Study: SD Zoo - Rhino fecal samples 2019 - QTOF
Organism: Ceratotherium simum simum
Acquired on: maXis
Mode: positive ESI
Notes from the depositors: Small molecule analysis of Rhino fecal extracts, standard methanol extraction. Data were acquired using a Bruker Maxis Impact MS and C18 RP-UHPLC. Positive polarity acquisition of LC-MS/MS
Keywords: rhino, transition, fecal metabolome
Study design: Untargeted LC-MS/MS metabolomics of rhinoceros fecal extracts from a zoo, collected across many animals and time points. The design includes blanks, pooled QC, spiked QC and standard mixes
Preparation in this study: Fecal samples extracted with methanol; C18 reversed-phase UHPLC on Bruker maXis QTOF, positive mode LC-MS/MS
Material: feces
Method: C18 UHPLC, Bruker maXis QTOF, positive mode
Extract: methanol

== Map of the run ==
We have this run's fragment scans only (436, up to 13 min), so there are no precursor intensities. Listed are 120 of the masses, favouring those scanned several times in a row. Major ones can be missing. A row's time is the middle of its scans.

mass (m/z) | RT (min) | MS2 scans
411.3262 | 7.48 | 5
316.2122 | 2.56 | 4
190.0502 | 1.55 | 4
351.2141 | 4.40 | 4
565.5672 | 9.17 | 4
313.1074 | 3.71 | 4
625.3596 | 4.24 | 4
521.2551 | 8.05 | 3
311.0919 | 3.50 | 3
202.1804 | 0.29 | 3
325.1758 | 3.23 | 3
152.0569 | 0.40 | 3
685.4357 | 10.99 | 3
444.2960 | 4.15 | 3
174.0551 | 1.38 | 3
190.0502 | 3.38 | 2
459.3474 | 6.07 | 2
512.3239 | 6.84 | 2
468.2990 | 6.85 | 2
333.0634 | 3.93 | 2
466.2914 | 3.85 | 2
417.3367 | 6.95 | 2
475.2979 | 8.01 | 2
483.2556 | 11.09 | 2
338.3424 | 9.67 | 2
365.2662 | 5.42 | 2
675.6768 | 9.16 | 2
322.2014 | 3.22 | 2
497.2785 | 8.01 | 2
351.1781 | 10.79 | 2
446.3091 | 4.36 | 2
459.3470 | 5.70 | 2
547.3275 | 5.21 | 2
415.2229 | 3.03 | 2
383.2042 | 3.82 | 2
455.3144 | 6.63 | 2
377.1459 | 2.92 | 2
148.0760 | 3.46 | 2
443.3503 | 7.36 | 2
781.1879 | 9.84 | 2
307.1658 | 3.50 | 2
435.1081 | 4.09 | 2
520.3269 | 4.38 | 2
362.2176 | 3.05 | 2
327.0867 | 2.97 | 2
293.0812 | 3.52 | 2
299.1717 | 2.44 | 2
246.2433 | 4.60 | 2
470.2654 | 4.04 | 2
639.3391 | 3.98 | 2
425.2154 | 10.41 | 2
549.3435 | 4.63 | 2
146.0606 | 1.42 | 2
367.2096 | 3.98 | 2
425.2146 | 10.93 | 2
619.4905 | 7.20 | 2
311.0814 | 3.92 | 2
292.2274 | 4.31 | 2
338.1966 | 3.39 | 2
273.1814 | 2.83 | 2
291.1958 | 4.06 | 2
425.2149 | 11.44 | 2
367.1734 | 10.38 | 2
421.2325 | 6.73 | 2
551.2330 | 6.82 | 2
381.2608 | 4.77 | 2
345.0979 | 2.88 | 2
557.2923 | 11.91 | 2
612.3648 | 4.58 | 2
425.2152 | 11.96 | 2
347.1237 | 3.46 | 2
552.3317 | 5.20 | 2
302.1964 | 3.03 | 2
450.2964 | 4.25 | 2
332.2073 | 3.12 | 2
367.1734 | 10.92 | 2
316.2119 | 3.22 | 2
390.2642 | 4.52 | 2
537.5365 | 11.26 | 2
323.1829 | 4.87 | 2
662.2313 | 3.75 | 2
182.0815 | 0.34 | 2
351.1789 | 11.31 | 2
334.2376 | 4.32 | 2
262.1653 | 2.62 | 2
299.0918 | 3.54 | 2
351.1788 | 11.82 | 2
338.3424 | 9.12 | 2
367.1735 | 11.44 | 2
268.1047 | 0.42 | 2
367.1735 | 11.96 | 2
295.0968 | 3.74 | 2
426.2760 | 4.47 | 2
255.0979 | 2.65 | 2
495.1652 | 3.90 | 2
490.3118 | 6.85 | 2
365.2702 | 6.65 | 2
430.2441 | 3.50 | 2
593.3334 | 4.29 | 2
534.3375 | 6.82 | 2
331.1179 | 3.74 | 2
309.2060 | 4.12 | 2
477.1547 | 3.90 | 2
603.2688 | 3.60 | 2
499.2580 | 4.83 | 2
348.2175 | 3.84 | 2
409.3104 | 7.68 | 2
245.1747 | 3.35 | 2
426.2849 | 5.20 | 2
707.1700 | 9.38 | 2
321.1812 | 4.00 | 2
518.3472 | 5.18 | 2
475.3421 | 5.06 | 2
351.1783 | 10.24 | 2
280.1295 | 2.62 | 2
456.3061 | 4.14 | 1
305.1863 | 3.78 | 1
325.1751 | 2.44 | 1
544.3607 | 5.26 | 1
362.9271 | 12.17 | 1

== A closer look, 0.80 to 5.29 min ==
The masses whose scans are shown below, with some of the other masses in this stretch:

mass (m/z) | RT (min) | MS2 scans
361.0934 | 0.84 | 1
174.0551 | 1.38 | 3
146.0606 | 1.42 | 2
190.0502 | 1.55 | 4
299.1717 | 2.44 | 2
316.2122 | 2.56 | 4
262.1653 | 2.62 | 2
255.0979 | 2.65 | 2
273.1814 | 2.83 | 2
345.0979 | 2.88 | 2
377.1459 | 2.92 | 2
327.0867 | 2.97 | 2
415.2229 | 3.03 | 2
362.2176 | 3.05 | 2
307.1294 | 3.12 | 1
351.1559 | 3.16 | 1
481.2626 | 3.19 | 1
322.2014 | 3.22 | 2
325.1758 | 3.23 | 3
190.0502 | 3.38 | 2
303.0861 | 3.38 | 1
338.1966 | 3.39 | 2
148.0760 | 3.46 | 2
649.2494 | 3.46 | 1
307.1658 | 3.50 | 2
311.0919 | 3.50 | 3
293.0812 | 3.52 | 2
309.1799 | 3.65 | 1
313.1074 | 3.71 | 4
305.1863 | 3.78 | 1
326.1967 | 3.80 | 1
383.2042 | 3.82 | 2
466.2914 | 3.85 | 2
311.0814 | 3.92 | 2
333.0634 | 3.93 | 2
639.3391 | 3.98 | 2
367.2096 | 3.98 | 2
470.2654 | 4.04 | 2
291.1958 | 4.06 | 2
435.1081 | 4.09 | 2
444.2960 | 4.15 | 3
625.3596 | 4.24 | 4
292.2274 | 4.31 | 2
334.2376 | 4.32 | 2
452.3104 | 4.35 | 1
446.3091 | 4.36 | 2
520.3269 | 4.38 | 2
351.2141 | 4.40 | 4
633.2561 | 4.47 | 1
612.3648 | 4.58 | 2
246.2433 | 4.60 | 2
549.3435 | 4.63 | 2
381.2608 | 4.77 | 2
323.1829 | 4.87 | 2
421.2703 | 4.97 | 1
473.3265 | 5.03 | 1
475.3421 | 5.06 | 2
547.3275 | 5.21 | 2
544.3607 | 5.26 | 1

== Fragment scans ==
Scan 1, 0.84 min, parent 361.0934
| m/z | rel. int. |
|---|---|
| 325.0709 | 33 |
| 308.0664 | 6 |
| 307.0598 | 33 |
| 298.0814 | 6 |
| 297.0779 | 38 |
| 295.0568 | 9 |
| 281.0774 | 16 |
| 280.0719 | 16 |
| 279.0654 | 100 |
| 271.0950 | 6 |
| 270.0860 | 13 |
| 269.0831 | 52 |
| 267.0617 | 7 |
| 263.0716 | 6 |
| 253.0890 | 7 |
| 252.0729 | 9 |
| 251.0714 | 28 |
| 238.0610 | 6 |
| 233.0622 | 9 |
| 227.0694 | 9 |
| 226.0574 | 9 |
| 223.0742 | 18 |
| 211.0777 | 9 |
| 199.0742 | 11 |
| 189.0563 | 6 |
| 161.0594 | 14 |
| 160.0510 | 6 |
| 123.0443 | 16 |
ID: Ion C18H17O8+, likely [M+H]+ of C18H16O8; structure open.
Peak formulas, by exact mass:
- 123.0443 C7H7O2+
- 161.0594 C10H9O2+
- 189.0563 C11H9O3+
- 251.0714 C16H11O3+
- 263.0716 C17H11O3+
- 269.0831 C16H13O4+ (C2H4O4 lost)
- 279.0654 C17H11O4+
- 297.0779 C17H13O5+ (CH2O2 + H2O lost)
- 307.0598 C18H11O5+ (3 H2O lost)
- 325.0709 C18H13O6+ (2 H2O lost)

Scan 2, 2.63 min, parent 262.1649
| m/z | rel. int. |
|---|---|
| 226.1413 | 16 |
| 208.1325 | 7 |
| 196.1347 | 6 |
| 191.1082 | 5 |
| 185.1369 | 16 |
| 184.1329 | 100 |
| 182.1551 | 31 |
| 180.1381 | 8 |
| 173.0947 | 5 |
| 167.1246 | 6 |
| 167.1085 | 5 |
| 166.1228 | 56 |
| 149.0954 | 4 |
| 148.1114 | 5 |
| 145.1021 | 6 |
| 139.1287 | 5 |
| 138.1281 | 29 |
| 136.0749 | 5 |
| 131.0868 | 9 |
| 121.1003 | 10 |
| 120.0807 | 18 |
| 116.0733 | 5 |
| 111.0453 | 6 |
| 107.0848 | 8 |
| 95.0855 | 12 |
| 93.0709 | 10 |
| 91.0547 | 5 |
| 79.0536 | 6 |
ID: Ion C12H24NO5+, likely [M+H]+ of C12H23NO5; structure open.
Peak formulas, by exact mass:
- 79.0536 C6H7+
- 91.0547 C7H7+
- 93.0709 C7H9+
- 95.0855 C7H11+
- 111.0453 C6H7O2+
- 120.0807 C8H10N+
- 131.0868 C10H11+
- 138.1281 C9H16N+
- 145.1021 C11H13+
- 166.1228 C10H16NO+
- 180.1381 C11H18NO+
- 182.1551 C11H20NO+ (CH4O4 lost)
- 184.1329 C10H18NO2+ (C2H6O3 lost)
- 191.1082 C12H15O2+
- 196.1347 C11H18NO2+

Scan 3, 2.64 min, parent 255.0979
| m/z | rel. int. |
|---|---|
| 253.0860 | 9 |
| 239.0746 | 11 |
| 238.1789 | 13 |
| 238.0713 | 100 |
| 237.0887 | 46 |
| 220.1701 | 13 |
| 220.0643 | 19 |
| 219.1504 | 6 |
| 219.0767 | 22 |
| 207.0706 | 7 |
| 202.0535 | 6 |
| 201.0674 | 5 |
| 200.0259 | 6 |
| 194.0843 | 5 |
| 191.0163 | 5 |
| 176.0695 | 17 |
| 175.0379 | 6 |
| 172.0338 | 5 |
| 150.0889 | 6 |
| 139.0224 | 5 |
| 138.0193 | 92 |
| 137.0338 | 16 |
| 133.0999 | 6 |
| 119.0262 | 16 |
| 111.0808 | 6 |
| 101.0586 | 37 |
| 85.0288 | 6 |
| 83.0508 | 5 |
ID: Ion formula C11H15N2O5+; adduct and structure open.
Peak formulas, by exact mass:
- 85.0288 C4H5O2+
- 111.0808 C7H11O+
- 138.0193 C6H4NO3+
- 201.0674 C11H9N2O2+ (3 H2O lost)
- 219.0767 C11H11N2O3+ (2 H2O lost)
- 237.0887 C11H13N2O4+ (H2O lost)
- 238.0713 C11H12NO5+ (NH3 lost)

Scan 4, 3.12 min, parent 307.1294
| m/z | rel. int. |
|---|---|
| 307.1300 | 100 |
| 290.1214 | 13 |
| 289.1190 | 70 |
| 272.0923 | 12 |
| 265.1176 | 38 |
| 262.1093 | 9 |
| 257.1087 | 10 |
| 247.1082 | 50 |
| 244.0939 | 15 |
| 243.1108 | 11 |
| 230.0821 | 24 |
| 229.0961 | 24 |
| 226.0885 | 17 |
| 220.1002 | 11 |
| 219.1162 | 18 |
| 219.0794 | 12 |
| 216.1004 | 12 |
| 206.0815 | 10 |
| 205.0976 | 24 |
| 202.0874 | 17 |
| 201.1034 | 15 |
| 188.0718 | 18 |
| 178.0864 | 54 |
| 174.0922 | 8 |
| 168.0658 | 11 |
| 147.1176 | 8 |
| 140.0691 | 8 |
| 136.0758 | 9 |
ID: Ion formula C15H19N2O5+; adduct and structure open.
Peak formulas, by exact mass:
- 136.0758 C8H10NO+
- 147.1176 C11H15+
- 168.0658 C8H10NO3+
- 174.0922 C11H12NO+
- 178.0864 C10H12NO2+
- 188.0718 C11H10NO2+
- 201.1034 C12H13N2O+
- 202.0874 C12H12NO2+
- 205.0976 C11H13N2O2+
- 206.0815 C11H12NO3+
- 229.0961 C10H15NO5+•
- 230.0821 C13H12NO3+ (C2H7NO2 lost)
- 243.1108 C11H17NO5+•
- 247.1082 C13H15N2O3+ (C2H4O2 lost)
- 262.1093 C14H16NO4+ (CH3NO lost)
- 272.0923 C15H14NO4+ (H2O + NH3 lost)
- 289.1190 C15H17N2O4+ (H2O lost)
- 307.1300 precursor

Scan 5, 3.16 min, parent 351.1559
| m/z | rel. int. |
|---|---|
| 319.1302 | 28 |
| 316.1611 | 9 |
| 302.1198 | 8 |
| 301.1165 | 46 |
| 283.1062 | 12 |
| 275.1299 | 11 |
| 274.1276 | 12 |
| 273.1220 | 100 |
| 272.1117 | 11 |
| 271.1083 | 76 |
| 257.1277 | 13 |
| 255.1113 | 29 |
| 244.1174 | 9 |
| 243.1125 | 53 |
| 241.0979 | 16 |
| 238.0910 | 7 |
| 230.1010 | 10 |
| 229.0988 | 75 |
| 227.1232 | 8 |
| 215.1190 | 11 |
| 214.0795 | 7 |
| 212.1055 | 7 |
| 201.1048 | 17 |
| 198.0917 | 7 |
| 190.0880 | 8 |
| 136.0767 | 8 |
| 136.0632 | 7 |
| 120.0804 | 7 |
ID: Ion C17H23N2O6+, likely [M+H]+ of C17H22N2O6; structure open.
Peak formulas, by exact mass:
- 120.0804 C8H10N+
- 136.0767 C8H10NO+
- 190.0880 C11H12NO2+
- 198.0917 C13H12NO+
- 215.1190 C13H15N2O+
- 229.0988 C13H13N2O2+
- 241.0979 C14H13N2O2+
- 243.1125 C14H15N2O2+
- 255.1113 C12H17NO5+•
- 257.1277 C12H19NO5+•
- 271.1083 C15H15N2O3+
- 273.1220 C12H19NO6+•
- 275.1299 C16H19O4+ (CH4N2O2 lost)
- 283.1062 C13H17NO6+•
- 319.1302 C16H19N2O5+ (CH4O lost)

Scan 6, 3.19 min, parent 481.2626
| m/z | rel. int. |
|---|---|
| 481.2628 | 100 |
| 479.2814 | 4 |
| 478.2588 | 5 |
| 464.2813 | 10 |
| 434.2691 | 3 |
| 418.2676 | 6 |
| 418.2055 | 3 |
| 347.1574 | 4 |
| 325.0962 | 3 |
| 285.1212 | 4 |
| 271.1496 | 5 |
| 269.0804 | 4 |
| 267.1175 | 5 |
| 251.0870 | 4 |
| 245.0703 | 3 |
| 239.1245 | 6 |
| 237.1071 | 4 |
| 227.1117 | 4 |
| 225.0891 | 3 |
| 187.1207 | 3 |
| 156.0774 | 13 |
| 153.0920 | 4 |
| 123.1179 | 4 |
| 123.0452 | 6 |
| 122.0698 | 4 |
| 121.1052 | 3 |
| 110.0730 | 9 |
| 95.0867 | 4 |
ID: Small ions: 123.1179 C9H15+, 123.0452 C7H7O2+, 95.0867 C7H11+. No formula scored well. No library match.

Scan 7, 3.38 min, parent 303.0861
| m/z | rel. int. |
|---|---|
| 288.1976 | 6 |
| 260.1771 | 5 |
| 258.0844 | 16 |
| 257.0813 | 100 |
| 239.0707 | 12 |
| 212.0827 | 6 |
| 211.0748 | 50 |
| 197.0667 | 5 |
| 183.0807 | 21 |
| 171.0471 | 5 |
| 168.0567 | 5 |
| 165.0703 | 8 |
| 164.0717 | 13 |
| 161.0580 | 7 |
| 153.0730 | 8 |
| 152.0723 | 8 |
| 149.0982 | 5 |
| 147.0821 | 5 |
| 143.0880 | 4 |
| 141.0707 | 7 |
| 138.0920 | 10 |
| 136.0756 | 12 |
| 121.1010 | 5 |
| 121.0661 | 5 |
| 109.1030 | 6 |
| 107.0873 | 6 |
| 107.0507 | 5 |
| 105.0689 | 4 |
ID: Ion formula C16H15O6+; adduct and structure open.
Peak formulas, by exact mass:
- 121.0661 C8H9O+
- 141.0707 C11H9+
- 165.0703 C13H9+
- 183.0807 C13H11O+
- 239.0707 C15H11O3+ (CH2O2 + H2O lost)
- 257.0813 C15H13O4+ (CH2O2 lost)

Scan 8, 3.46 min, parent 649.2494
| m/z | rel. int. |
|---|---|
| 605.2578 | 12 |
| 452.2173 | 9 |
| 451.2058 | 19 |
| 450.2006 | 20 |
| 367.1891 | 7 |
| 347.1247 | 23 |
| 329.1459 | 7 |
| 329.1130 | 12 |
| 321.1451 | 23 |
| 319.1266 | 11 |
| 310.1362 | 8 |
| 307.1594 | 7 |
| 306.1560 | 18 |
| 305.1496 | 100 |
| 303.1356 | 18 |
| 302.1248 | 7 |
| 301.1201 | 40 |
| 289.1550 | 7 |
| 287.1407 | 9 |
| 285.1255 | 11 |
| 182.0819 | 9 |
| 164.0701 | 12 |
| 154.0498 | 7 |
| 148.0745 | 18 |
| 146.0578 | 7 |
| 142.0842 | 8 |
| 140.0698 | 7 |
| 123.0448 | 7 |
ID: Small ions: 123.0448 C7H7O2+. No formula scored well. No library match.

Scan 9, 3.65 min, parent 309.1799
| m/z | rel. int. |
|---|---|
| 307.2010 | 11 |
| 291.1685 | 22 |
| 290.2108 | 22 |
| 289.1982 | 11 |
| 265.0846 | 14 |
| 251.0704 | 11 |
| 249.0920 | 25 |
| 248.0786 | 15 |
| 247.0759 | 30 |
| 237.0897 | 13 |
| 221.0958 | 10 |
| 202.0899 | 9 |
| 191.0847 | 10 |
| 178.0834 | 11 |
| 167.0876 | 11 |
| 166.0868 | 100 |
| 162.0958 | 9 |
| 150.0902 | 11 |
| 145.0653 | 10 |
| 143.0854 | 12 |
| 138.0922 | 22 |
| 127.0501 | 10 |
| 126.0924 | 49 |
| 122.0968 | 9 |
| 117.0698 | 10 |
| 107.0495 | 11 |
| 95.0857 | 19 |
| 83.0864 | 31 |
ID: Small ions: 143.0854 C11H11+, 138.0922 C8H12NO+, 127.0501 C5H7N2O2+, 126.0924 C7H12NO+, 122.0968 C8H12N+, 117.0698 C9H9+, 95.0857 C7H11+, 83.0864 C6H11+. Formula candidates: C16H25N2O4+, score 0.41. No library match.

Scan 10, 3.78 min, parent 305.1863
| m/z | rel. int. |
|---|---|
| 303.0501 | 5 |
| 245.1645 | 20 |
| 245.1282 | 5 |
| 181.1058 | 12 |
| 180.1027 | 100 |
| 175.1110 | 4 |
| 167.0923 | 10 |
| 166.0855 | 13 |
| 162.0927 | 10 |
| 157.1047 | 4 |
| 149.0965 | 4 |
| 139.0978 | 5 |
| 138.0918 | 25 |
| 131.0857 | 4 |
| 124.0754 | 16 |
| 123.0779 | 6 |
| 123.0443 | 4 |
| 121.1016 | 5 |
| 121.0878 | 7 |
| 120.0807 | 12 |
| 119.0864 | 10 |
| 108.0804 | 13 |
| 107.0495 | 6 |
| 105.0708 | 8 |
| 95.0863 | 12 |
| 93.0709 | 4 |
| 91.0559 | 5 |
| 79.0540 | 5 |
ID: Ion formula C17H25N2O3+; adduct and structure open.
Peak formulas, by exact mass:
- 79.0540 C6H7+
- 95.0863 C7H11+
- 105.0708 C8H9+
- 107.0495 C7H7O+
- 108.0804 C7H10N+
- 119.0864 C9H11+
- 120.0807 C8H10N+
- 121.1016 C9H13+
- 123.0443 C7H7O2+
- 123.0779 C3H11N2O3+
- 124.0754 C7H10NO+
- 131.0857 C10H11+
- 138.0918 C8H12NO+
- 149.0965 C10H13O+
- 162.0927 C10H12NO+
- 180.1027 C10H14NO2+
- 245.1282 C14H17N2O2+ (C3H8O lost)
- 245.1645 C15H21N2O+ (C2H4O2 lost)

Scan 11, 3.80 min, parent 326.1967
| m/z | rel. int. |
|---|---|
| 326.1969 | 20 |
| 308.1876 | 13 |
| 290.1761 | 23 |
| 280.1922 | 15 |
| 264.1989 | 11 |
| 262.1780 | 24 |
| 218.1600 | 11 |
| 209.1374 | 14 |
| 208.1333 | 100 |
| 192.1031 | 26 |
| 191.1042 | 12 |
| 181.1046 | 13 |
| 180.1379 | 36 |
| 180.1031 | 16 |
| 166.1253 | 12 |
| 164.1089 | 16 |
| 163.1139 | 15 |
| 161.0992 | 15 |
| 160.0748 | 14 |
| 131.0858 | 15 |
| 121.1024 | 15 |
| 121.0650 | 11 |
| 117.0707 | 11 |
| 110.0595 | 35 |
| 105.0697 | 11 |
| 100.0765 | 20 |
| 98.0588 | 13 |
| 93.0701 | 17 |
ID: Ion formula C17H28NO5+; adduct and structure open.
Peak formulas, by exact mass:
- 93.0701 C7H9+
- 100.0765 C5H10NO+
- 105.0697 C8H9+
- 110.0595 C6H8NO+
- 117.0707 C9H9+
- 121.0650 C8H9O+
- 121.1024 C9H13+
- 131.0858 C10H11+
- 180.1031 C10H14NO2+
- 192.1031 C11H14NO2+
- 208.1333 C12H18NO2+
- 280.1922 C16H26NO3+ (CH2O2 lost)
- 290.1761 C17H24NO3+ (2 H2O lost)
- 308.1876 C17H26NO4+ (H2O lost)
- 326.1969 precursor

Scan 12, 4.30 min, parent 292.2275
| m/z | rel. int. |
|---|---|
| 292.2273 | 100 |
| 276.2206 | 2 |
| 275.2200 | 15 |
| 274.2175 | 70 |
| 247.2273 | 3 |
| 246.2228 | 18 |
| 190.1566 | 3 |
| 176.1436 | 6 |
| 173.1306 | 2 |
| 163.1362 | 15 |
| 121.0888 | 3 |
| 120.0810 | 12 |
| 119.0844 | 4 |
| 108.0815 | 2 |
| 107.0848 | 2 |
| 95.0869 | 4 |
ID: Ion C18H30NO2+, likely [M+H]+ of C18H29NO2; structure open.
Peak formulas, by exact mass:
- 120.0810 C8H10N+
- 163.1362 C11H17N+•
- 176.1436 C12H18N+
- 246.2228 C17H28N+ (CH2O2 lost)
- 274.2175 C18H28NO+ (H2O lost)
- 292.2273 precursor

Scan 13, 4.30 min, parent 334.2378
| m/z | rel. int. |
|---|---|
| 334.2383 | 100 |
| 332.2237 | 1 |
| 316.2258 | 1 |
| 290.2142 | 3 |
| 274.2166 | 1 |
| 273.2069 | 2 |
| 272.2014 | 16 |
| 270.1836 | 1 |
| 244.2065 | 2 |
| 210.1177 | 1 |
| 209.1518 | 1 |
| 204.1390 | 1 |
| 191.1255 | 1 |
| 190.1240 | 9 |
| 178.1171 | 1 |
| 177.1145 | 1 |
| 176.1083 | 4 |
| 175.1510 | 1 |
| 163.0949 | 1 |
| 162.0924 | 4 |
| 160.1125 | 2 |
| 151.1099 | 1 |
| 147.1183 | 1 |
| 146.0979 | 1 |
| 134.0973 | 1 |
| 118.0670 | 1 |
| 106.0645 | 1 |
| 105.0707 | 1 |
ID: Ion formula C20H32NO3+; adduct and structure open.
Peak formulas, by exact mass:
- 105.0707 C8H9+
- 134.0973 C9H12N+
- 146.0979 C10H12N+
- 147.1183 C11H15+
- 160.1125 C11H14N+
- 162.0924 C10H12NO+
- 176.1083 C11H14NO+
- 190.1240 C12H16NO+
- 204.1390 C13H18NO+
- 244.2065 C17H26N+ (C3H6O3 lost)
- 272.2014 C18H26NO+ (C2H6O2 lost)
- 274.2166 C18H28NO+ (C2H4O2 lost)
- 290.2142 C18H28NO2+ (C2H4O lost)
- 334.2383 precursor

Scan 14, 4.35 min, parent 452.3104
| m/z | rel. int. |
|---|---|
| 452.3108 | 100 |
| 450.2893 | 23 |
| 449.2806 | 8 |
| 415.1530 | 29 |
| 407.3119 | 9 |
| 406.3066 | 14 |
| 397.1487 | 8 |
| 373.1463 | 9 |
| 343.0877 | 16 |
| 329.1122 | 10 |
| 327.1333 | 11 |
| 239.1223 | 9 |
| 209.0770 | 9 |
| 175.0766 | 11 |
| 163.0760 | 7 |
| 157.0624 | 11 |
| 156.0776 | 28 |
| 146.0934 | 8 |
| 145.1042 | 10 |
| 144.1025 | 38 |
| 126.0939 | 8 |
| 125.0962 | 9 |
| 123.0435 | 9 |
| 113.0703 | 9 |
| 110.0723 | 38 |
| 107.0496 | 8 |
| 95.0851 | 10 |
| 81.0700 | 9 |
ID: Losses from the precursor: CH2O2 to 406.3066. Small ions: 144.1025 C7H14NO2+, 107.0496 C7H7O+, 95.0851 C7H11+, 81.0700 C6H9+. No formula scored well. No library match.

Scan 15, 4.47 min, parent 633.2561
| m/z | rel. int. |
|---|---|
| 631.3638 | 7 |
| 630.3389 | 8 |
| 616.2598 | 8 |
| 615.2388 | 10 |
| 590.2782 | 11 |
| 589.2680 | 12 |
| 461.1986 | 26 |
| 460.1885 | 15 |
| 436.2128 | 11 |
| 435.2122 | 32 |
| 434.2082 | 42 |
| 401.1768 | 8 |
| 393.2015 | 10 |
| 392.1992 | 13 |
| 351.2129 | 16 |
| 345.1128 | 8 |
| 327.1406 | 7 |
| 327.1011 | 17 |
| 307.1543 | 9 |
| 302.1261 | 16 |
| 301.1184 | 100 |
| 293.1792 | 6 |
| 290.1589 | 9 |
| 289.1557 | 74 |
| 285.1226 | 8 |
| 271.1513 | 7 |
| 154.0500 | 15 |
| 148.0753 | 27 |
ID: Ion C33H37N4O9+, likely [M+H]+ of C33H36N4O9; structure open.
Peak formulas, by exact mass:
- 154.0500 C7H8NO3+
- 271.1513 C9H23N2O7+
- 289.1557 C16H21N2O3+
- 301.1184 C16H17N2O4+
- 302.1261 C13H20NO7+
- 307.1543 C17H23O5+
- 327.1011 C20H13N3O2+•
- 345.1128 C22H17O4+
- 392.1992 C23H26N3O3+
- 401.1768 C26H25O4+
- 434.2082 C25H28N3O4+
- 460.1885 C26H26N3O5+
- 461.1986 C28H29O6+
- 589.2680 C32H37N4O7+ (CO2 lost)

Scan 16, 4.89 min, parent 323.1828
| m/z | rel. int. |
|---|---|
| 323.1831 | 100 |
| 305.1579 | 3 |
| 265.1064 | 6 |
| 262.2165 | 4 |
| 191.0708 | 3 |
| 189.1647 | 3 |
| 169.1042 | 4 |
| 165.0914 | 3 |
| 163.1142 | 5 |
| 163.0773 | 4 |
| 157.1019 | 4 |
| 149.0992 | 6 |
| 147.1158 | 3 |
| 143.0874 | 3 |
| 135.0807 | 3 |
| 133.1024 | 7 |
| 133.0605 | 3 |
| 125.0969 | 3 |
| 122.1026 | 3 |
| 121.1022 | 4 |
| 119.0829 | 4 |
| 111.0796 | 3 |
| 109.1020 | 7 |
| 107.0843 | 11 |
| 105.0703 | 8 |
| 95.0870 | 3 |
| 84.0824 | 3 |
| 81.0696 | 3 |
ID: Small ions: 157.1019 C12H13+, 133.1024 C10H13+, 125.0969 C8H13O+, 121.1022 C9H13+, 109.1020 C8H13+, 105.0703 C8H9+, 81.0696 C6H9+. No formula scored well. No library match.

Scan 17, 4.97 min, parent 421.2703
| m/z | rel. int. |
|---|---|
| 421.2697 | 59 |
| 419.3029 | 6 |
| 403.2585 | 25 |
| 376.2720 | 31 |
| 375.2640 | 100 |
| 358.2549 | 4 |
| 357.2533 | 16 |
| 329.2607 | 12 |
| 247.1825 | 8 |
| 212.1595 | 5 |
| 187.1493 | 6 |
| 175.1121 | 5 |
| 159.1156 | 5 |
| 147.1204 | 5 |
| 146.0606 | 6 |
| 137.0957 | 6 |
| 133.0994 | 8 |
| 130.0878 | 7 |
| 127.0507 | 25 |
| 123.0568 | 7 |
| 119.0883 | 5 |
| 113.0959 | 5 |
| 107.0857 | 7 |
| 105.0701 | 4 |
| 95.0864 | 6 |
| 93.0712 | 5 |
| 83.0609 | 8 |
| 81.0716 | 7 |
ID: Ion formula C23H37N2O5+; adduct and structure open.
Peak formulas, by exact mass:
- 83.0609 C4H7N2+
- 93.0712 C7H9+
- 95.0864 C7H11+
- 105.0701 C8H9+
- 107.0857 C8H11+
- 113.0959 C7H13O+
- 123.0568 C6H7N2O+
- 127.0507 C5H7N2O2+
- 137.0957 C9H13O+
- 146.0606 C9H8NO+
- 175.1121 C12H15O+
- 187.1493 C14H19+
- 247.1825 C15H23N2O+
- 329.2607 C21H33N2O+ (C2H4O4 lost)
- 357.2533 C22H33N2O2+ (CH2O2 + H2O lost)
- 375.2640 C22H35N2O3+ (CH2O2 lost)
- 376.2720 C22H36N2O3+•
- 421.2697 precursor

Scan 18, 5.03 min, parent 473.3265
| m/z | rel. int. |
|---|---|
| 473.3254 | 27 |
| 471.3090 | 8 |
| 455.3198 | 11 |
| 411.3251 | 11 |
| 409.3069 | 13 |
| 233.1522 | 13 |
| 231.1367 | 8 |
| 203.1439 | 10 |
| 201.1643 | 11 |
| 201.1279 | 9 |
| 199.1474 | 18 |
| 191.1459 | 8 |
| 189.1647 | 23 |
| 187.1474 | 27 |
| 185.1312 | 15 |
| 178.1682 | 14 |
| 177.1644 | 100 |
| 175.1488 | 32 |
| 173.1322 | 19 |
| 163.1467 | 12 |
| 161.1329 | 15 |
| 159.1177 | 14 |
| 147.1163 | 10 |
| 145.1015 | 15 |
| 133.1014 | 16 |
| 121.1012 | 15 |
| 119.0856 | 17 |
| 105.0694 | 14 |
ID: Ion formula C29H45O5+; adduct and structure open.
Peak formulas, by exact mass:
- 105.0694 C8H9+
- 119.0856 C9H11+
- 121.1012 C9H13+
- 133.1014 C10H13+
- 145.1015 C11H13+
- 159.1177 C12H15+
- 161.1329 C12H17+
- 173.1322 C13H17+
- 175.1488 C13H19+
- 177.1644 C13H21+
- 189.1647 C14H21+
- 201.1279 C14H17O+
- 201.1643 C15H21+
- 203.1439 C14H19O+
- 455.3198 C29H43O4+ (H2O lost)
- 473.3254 precursor

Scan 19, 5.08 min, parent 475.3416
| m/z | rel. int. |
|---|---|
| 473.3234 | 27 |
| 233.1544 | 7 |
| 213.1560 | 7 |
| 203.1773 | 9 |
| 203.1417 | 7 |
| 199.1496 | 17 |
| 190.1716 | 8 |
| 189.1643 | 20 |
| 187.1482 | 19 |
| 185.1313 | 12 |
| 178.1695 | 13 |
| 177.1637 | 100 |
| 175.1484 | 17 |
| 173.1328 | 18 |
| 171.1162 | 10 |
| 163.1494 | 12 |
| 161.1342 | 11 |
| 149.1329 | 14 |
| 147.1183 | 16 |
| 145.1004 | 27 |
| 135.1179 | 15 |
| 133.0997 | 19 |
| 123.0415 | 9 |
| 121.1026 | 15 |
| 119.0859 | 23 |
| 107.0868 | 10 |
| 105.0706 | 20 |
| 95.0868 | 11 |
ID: Ion C29H47O5+, likely [M+H]+ of C29H46O5; structure open.
Peak formulas, by exact mass:
- 95.0868 C7H11+
- 105.0706 C8H9+
- 107.0868 C8H11+
- 119.0859 C9H11+
- 121.1026 C9H13+
- 135.1179 C10H15+
- 147.1183 C11H15+
- 149.1329 C11H17+
- 163.1494 C12H19+
- 173.1328 C13H17+
- 175.1484 C13H19+
- 177.1637 C13H21+
- 187.1482 C14H19+
- 189.1643 C14H21+
- 199.1496 C15H19+
- 233.1544 C15H21O2+

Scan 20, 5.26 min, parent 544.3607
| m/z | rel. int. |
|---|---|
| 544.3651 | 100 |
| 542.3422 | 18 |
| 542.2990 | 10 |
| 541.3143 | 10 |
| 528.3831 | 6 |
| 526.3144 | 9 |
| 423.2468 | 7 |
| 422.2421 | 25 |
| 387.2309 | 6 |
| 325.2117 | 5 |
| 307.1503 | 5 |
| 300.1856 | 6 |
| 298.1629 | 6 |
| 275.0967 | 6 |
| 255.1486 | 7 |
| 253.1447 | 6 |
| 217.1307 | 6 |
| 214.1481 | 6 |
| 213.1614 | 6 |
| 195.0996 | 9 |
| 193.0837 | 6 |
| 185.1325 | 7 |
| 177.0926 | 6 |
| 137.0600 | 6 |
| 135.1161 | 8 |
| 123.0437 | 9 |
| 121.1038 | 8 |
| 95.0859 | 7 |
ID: Small ions: 95.0859 C7H11+. No formula scored well. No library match.

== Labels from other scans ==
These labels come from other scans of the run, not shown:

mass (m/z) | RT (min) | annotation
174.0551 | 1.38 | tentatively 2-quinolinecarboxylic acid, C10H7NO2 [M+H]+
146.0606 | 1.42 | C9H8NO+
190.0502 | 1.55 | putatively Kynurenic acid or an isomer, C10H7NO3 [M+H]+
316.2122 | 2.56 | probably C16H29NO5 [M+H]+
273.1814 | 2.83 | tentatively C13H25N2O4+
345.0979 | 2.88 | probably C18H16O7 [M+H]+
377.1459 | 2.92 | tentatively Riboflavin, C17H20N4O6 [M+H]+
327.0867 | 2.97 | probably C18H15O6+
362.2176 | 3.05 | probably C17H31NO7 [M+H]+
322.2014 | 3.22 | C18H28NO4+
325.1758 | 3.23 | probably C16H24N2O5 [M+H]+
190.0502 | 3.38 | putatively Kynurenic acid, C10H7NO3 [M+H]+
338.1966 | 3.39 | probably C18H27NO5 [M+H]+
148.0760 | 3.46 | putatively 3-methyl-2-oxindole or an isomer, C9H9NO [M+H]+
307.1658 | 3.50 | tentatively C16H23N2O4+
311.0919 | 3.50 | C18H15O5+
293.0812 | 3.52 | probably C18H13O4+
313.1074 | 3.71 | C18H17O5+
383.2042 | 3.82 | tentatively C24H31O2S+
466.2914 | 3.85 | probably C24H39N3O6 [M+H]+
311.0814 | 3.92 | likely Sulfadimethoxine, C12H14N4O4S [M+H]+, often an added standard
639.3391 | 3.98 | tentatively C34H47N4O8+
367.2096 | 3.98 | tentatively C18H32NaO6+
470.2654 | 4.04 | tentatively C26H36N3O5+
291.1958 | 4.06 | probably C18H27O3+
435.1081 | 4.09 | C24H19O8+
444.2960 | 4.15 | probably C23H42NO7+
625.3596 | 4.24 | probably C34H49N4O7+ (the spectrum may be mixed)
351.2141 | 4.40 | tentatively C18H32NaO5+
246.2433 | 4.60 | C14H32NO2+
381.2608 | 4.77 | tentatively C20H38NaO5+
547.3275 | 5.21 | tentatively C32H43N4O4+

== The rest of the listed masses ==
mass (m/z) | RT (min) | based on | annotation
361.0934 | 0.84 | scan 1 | probably C18H16O8 [M+H]+
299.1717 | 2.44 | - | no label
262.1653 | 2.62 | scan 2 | probably C12H23NO5 [M+H]+
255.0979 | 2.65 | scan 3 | C11H15N2O5+
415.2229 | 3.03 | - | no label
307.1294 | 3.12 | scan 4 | C15H19N2O5+
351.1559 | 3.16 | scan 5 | probably C17H22N2O6 [M+H]+
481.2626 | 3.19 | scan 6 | no label
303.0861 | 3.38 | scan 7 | C16H15O6+
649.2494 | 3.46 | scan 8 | no label
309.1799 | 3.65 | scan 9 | no label
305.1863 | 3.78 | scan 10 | C17H25N2O3+
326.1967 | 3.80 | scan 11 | C17H28NO5+
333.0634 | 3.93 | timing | probably [M+Na]+ of the molecule that gives 311.0814 (likely Sulfadimethoxine), often an added standard
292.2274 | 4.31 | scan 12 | probably C18H29NO2 [M+H]+
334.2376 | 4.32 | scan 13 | C20H32NO3+
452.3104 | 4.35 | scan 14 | no label
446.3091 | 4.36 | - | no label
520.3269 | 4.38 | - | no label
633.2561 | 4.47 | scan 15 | probably C33H36N4O9 [M+H]+
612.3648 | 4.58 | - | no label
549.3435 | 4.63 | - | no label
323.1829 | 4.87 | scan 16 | no label
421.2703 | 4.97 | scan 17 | C23H37N2O5+
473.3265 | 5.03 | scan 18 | C29H45O5+
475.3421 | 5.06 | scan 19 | probably C29H46O5 [M+H]+
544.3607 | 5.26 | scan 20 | no label

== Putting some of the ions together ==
- At 3.92 min, 2 masses probably come from one molecule, likely Sulfadimethoxine (C12H14N4O4S), often an added standard: 311.0814 [M+H]+ and 333.0634 [M+Na]+.